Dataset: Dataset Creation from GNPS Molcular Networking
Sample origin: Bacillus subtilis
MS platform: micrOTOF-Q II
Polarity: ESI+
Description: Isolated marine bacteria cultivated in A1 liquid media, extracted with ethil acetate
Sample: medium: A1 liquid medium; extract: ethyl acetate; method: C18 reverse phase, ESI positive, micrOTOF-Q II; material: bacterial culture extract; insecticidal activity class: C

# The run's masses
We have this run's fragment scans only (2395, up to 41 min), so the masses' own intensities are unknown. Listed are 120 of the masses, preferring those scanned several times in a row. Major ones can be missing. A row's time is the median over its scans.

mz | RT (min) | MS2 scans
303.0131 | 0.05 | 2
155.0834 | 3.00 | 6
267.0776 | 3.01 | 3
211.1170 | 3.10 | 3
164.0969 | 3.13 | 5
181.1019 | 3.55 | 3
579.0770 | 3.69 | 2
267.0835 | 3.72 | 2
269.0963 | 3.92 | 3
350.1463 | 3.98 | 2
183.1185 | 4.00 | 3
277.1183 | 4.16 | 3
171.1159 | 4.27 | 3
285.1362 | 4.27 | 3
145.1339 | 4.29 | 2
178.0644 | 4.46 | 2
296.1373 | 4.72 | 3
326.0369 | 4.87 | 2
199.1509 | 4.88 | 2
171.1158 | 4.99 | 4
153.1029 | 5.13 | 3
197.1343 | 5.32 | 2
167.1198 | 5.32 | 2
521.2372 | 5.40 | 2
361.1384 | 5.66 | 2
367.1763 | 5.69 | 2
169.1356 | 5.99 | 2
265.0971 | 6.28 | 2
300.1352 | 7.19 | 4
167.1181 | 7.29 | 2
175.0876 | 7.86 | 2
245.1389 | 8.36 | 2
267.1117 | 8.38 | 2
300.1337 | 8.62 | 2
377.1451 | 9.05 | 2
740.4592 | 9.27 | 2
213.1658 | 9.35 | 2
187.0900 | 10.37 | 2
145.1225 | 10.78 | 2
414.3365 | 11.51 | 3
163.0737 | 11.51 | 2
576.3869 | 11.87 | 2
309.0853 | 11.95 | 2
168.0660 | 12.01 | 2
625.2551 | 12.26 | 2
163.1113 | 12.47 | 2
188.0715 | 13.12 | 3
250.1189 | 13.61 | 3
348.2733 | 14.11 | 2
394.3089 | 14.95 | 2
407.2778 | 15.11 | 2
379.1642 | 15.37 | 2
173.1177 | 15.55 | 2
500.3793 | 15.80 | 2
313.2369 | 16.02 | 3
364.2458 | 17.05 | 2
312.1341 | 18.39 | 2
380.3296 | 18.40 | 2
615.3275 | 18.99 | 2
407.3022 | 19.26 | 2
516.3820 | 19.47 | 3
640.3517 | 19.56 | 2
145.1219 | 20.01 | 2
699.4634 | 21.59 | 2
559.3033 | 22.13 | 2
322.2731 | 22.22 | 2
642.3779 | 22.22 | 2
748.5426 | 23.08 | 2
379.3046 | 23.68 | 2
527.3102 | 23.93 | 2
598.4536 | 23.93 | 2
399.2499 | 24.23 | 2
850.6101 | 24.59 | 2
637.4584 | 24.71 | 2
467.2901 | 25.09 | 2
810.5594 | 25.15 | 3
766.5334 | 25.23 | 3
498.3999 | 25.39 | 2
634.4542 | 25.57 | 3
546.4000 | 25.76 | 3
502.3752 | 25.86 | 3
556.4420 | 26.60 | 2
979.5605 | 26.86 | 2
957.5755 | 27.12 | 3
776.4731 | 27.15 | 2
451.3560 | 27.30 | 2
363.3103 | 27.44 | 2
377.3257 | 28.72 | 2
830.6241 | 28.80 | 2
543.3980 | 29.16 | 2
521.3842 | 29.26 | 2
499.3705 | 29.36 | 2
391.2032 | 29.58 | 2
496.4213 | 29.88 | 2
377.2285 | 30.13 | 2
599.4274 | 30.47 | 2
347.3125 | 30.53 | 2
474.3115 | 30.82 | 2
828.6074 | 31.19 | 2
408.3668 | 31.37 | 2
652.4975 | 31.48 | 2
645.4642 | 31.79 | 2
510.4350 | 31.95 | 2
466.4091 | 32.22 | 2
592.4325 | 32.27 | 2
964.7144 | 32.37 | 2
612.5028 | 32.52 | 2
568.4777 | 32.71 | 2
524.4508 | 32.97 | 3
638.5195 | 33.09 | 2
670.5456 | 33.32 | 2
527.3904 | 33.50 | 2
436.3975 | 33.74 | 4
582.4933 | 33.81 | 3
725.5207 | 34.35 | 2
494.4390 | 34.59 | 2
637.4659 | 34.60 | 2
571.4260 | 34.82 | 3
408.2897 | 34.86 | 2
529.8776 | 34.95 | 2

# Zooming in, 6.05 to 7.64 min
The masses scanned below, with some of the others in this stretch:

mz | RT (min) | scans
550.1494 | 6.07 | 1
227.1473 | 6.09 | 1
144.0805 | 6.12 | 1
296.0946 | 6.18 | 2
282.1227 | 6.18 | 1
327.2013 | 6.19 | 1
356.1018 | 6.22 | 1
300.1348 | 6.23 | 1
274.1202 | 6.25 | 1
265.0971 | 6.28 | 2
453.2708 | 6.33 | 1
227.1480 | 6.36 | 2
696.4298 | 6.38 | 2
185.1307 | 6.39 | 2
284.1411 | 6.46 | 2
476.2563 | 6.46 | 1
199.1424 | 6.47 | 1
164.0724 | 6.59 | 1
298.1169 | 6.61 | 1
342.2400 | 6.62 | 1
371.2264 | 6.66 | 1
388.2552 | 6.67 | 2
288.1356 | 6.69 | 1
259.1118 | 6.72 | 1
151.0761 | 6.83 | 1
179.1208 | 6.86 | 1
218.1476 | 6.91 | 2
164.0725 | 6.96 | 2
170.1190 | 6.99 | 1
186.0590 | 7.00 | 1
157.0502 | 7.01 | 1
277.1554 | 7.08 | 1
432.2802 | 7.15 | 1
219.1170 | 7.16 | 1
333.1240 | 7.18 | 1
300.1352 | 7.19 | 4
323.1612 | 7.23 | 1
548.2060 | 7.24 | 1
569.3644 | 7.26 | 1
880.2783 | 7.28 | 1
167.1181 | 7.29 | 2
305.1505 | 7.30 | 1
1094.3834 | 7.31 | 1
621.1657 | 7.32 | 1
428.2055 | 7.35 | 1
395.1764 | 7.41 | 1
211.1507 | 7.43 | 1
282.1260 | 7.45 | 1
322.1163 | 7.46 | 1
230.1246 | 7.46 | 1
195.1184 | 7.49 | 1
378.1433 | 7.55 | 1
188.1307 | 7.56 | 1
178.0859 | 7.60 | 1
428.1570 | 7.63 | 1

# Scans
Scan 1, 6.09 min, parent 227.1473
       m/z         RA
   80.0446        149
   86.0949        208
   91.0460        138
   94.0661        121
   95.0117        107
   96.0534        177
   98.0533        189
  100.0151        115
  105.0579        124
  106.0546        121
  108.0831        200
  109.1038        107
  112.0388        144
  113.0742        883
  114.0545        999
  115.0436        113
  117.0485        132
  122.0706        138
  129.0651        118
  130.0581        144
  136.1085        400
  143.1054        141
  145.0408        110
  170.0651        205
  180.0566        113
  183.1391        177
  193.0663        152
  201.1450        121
Small ions: 86.0949 C5H12N+. Possible markers: 86.0949 (leucine or isoleucine immonium).

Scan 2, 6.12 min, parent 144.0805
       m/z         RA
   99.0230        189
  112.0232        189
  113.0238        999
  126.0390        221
Best ion formula, uncertain: C10H10N+. Some main peaks are unassigned, so the spectrum may be mixed.

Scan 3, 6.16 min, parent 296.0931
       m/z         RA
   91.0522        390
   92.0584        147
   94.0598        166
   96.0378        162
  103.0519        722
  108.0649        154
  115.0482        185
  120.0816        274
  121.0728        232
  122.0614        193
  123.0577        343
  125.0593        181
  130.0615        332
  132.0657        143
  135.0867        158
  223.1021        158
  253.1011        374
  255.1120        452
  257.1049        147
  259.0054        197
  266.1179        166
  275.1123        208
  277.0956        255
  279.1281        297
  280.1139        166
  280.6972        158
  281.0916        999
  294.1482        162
Small ions: 115.0482 C4H7N2O2+, 108.0649 C3H10NO3+.

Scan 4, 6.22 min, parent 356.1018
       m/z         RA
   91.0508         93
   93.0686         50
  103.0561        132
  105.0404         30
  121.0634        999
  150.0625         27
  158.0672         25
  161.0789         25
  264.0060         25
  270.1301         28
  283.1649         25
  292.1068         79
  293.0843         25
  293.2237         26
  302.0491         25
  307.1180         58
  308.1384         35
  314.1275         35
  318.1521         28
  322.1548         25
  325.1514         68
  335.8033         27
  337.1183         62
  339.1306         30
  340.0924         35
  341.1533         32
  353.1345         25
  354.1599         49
Not annotated.

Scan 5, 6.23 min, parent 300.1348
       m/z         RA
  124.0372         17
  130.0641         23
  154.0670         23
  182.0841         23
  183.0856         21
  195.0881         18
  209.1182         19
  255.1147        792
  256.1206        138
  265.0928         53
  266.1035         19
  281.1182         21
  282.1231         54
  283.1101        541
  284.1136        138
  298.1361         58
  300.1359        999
Best ion formula, uncertain: C16H18N3O3+. This ion alone may not settle the call.

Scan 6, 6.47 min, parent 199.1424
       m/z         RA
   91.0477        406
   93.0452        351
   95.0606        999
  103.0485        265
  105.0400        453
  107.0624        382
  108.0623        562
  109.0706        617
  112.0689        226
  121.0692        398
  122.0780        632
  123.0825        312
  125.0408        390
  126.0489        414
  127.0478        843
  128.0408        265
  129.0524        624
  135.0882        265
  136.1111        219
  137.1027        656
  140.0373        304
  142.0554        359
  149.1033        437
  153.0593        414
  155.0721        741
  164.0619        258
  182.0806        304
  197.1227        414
Small ions: 103.0485 C3H7N2O2+, 95.0606 C5H7N2+.

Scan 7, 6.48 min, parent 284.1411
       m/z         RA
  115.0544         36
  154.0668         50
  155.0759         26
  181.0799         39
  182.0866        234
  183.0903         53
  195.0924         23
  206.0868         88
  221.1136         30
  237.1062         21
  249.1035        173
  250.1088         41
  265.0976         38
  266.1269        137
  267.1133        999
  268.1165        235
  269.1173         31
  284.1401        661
Reads as metal adduct ion.

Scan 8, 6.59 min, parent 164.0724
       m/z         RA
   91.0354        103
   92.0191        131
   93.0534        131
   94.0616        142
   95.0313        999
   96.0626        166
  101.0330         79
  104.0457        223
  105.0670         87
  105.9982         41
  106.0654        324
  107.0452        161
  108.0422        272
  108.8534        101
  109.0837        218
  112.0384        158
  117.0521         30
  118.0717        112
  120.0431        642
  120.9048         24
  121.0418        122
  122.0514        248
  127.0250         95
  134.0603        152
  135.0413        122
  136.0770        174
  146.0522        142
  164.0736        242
Neutral losses: CO to 136.0770, CH2O to 134.0603. Small ions: 106.0654 C7H8N+.

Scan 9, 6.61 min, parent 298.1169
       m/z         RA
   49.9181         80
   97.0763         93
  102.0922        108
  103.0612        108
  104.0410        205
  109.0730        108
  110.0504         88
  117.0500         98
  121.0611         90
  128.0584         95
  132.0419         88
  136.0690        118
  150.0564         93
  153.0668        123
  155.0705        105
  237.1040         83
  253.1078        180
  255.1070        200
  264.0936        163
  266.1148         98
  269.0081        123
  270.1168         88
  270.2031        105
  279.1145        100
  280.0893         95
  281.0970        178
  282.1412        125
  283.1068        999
Small ions: 102.0922 C5H12NO+, 97.0763 C5H9N2+.

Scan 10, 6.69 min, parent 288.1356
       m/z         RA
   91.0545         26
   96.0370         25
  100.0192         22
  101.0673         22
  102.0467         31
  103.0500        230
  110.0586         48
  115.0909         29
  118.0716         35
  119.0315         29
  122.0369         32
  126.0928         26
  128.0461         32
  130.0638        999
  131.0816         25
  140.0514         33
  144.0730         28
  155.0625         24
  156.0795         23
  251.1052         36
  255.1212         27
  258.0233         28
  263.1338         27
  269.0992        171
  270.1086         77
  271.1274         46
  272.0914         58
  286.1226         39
Tentative formulas, best first: C15H18N3O3+, score 0.23.

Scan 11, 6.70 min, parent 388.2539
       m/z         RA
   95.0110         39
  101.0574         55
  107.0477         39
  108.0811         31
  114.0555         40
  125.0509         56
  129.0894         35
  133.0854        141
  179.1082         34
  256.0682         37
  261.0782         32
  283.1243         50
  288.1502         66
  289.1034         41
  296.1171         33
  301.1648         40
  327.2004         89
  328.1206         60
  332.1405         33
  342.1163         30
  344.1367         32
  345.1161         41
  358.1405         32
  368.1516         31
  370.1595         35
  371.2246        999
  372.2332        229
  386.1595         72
[M+NH4]+ of C16H34O9, probably Octaethylene glycol, OCCOCCOCCOCCOCCOCCOCCOCCO. Likely class: Organooxygen compounds. This scan alone may not settle the call.
Peak formulas, by exact mass:
  371.2246 C16H35O9+
  327.2004 C14H31O8+
  133.0854 C6H13O3+
Possible structures for C16H34O9 [M+NH4]+ (probability):
  Octaethylene glycol, OCCOCCOCCOCCOCCOCCOCCOCCO 81%
  not listed 19%

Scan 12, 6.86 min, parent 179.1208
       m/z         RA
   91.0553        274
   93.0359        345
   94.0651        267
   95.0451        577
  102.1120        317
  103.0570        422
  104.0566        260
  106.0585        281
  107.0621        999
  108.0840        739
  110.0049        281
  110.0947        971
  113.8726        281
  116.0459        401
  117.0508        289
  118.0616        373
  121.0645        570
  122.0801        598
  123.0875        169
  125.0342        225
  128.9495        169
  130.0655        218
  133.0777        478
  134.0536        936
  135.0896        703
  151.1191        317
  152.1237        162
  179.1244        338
Neutral losses: C2H6O to 133.0777.

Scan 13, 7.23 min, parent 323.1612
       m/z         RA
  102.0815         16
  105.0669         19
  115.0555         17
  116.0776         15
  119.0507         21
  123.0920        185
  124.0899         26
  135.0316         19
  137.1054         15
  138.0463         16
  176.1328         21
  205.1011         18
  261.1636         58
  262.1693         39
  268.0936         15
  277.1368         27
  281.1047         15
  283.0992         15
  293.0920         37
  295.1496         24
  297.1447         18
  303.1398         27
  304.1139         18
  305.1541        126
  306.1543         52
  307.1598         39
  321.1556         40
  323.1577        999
Small ions: 123.0920 C7H11N2+. Tentative formulas, best first: C13H27N2O5S+, score 0.11.

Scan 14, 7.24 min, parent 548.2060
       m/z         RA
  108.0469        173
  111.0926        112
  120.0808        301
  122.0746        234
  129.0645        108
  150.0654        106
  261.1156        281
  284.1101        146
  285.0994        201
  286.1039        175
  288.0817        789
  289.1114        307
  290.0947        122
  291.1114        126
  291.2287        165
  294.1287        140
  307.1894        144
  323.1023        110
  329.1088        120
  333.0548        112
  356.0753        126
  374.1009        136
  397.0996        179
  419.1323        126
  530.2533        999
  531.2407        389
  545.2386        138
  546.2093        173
Small ions: 120.0808 C8H10N+, 111.0926 C6H11N2+. Possible markers: 120.0808 (phenylalanine immonium).

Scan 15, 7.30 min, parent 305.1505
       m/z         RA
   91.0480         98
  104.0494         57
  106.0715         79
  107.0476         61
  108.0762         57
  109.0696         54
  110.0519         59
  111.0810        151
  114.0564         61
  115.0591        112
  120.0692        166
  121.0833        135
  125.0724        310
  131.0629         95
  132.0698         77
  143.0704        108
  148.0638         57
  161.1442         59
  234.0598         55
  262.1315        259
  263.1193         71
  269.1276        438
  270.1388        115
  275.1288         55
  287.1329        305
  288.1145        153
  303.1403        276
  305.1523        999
Neutral losses: 2 H2O to 269.1276. Small ions: 104.0494 C7H6N+.

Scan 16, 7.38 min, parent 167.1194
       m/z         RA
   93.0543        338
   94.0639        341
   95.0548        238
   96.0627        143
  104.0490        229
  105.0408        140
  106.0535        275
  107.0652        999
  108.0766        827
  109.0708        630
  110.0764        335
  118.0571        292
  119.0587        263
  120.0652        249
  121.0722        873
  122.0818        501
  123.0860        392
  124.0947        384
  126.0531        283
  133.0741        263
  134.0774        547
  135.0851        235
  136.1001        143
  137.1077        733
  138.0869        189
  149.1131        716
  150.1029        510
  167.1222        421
Best ion formula, uncertain: C9H15N2O+. This scan alone may not settle the call. Some main peaks are unassigned, so the spectrum may be mixed.

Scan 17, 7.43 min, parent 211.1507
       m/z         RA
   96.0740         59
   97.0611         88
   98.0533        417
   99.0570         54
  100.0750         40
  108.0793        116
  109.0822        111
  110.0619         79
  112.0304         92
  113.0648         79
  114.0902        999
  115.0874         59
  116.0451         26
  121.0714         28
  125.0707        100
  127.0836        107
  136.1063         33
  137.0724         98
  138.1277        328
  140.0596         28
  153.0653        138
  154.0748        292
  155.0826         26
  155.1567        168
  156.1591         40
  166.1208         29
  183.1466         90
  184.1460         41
Unassigned.

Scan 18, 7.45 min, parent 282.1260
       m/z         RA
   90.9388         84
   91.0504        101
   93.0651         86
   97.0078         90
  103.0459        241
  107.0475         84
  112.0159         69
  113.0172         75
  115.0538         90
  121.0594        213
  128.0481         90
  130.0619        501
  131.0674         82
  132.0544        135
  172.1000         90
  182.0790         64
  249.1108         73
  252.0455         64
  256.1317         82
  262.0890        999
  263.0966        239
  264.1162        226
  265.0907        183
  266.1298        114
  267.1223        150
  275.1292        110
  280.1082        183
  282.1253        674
Best ion formula, uncertain: C16H16N3O2+. This ion alone may not settle the call.

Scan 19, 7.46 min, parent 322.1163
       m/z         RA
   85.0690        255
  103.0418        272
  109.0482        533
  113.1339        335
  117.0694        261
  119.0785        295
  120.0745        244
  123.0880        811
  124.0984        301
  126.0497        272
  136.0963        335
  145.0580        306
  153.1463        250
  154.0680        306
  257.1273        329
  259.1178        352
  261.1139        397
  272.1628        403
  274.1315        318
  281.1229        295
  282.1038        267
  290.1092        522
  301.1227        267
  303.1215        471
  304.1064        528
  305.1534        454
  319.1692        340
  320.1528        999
Composition C16H17N3NaO3+; not identified further. This ion alone may not settle the call.

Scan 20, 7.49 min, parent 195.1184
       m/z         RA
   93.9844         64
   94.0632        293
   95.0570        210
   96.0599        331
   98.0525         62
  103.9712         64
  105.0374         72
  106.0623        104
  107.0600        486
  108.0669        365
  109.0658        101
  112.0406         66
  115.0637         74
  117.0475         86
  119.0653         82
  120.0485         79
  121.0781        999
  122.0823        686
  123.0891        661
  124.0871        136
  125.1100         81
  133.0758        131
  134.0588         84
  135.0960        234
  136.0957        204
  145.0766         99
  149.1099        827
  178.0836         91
Neutral losses: C2H4O2 to 135.0960. Small ions: 136.0957 C5H14NO3+.

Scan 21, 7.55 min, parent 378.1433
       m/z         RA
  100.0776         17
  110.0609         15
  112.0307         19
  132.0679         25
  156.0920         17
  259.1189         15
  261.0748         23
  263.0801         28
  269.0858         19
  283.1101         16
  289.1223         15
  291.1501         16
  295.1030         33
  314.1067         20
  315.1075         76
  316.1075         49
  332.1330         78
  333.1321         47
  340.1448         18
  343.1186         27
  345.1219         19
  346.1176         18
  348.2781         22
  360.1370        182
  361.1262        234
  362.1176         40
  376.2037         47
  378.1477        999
Neutral losses: CH2O2 to 332.1330. Small ions: 110.0609 C6H8NO+.

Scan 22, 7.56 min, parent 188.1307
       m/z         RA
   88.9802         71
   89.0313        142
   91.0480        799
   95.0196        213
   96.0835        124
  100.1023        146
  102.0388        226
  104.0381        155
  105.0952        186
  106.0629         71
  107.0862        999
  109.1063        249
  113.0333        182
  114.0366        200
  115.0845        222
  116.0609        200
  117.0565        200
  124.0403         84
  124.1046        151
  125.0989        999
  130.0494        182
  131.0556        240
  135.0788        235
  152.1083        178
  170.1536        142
Neutral losses: 2 H2O to 152.1083.

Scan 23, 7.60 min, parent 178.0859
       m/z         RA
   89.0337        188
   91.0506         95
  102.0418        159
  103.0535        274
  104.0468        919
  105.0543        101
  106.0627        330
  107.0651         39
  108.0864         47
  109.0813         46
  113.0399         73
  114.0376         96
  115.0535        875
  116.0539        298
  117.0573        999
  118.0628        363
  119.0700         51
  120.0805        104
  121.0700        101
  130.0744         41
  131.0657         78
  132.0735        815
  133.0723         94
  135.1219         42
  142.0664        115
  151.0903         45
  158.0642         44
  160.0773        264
Likely formula C10H11NO2 ([M+H]+, ion C10H12NO2+).

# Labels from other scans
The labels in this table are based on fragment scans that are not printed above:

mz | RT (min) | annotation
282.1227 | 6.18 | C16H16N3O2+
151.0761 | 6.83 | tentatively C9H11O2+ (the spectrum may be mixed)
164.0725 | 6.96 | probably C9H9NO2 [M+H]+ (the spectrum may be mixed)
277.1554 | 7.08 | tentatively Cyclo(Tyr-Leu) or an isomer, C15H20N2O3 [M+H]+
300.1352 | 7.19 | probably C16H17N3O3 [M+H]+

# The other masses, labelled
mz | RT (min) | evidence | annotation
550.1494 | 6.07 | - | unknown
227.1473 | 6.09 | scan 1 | unknown
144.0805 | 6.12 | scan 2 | tentatively C10H10N+ (the spectrum may be mixed)
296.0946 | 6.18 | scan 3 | unknown
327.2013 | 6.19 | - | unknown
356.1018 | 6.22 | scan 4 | unknown
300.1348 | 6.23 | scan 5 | tentatively C16H18N3O3+
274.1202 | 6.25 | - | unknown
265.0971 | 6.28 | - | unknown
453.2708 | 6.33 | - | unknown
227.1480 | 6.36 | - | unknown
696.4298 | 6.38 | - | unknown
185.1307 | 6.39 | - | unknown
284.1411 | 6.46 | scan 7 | probably a metal adduct ion
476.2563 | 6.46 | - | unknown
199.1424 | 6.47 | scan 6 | unknown
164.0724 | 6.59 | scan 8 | unknown
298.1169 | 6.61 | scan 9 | unknown
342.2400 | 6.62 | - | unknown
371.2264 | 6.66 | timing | probably [M+H]+ of the molecule that gives 388.2552 (likely Octaethylene glycol), usually a lab contaminant
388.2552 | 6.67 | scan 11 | likely Octaethylene glycol, C16H34O9 [M+NH4]+, usually a lab contaminant
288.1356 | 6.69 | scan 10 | unknown
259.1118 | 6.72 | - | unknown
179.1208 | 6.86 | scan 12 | unknown
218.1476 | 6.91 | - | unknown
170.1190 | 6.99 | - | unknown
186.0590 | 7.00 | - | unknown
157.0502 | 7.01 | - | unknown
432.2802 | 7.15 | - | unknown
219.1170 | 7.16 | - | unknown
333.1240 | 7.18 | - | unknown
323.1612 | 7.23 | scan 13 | unknown
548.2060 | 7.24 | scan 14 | unknown
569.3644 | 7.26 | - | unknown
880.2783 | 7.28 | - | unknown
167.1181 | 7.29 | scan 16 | tentatively C9H15N2O+ (the spectrum may be mixed)
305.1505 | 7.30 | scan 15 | unknown
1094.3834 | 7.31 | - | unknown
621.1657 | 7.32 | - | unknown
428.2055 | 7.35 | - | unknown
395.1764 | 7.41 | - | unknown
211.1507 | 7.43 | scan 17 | unknown
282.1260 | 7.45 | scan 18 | tentatively C16H16N3O2+
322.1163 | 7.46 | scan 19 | probably C16H17N3NaO3+
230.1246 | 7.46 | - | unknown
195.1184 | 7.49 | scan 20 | unknown
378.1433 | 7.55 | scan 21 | unknown
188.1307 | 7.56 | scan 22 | unknown
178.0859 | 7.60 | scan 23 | probably C10H11NO2 [M+H]+
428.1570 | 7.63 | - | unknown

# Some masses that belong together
- At 6.67 min, 2 masses probably come from one molecule, likely Octaethylene glycol (C16H34O9), usually a lab contaminant: 388.2552 [M+NH4]+ and 371.2264 [M+H]+.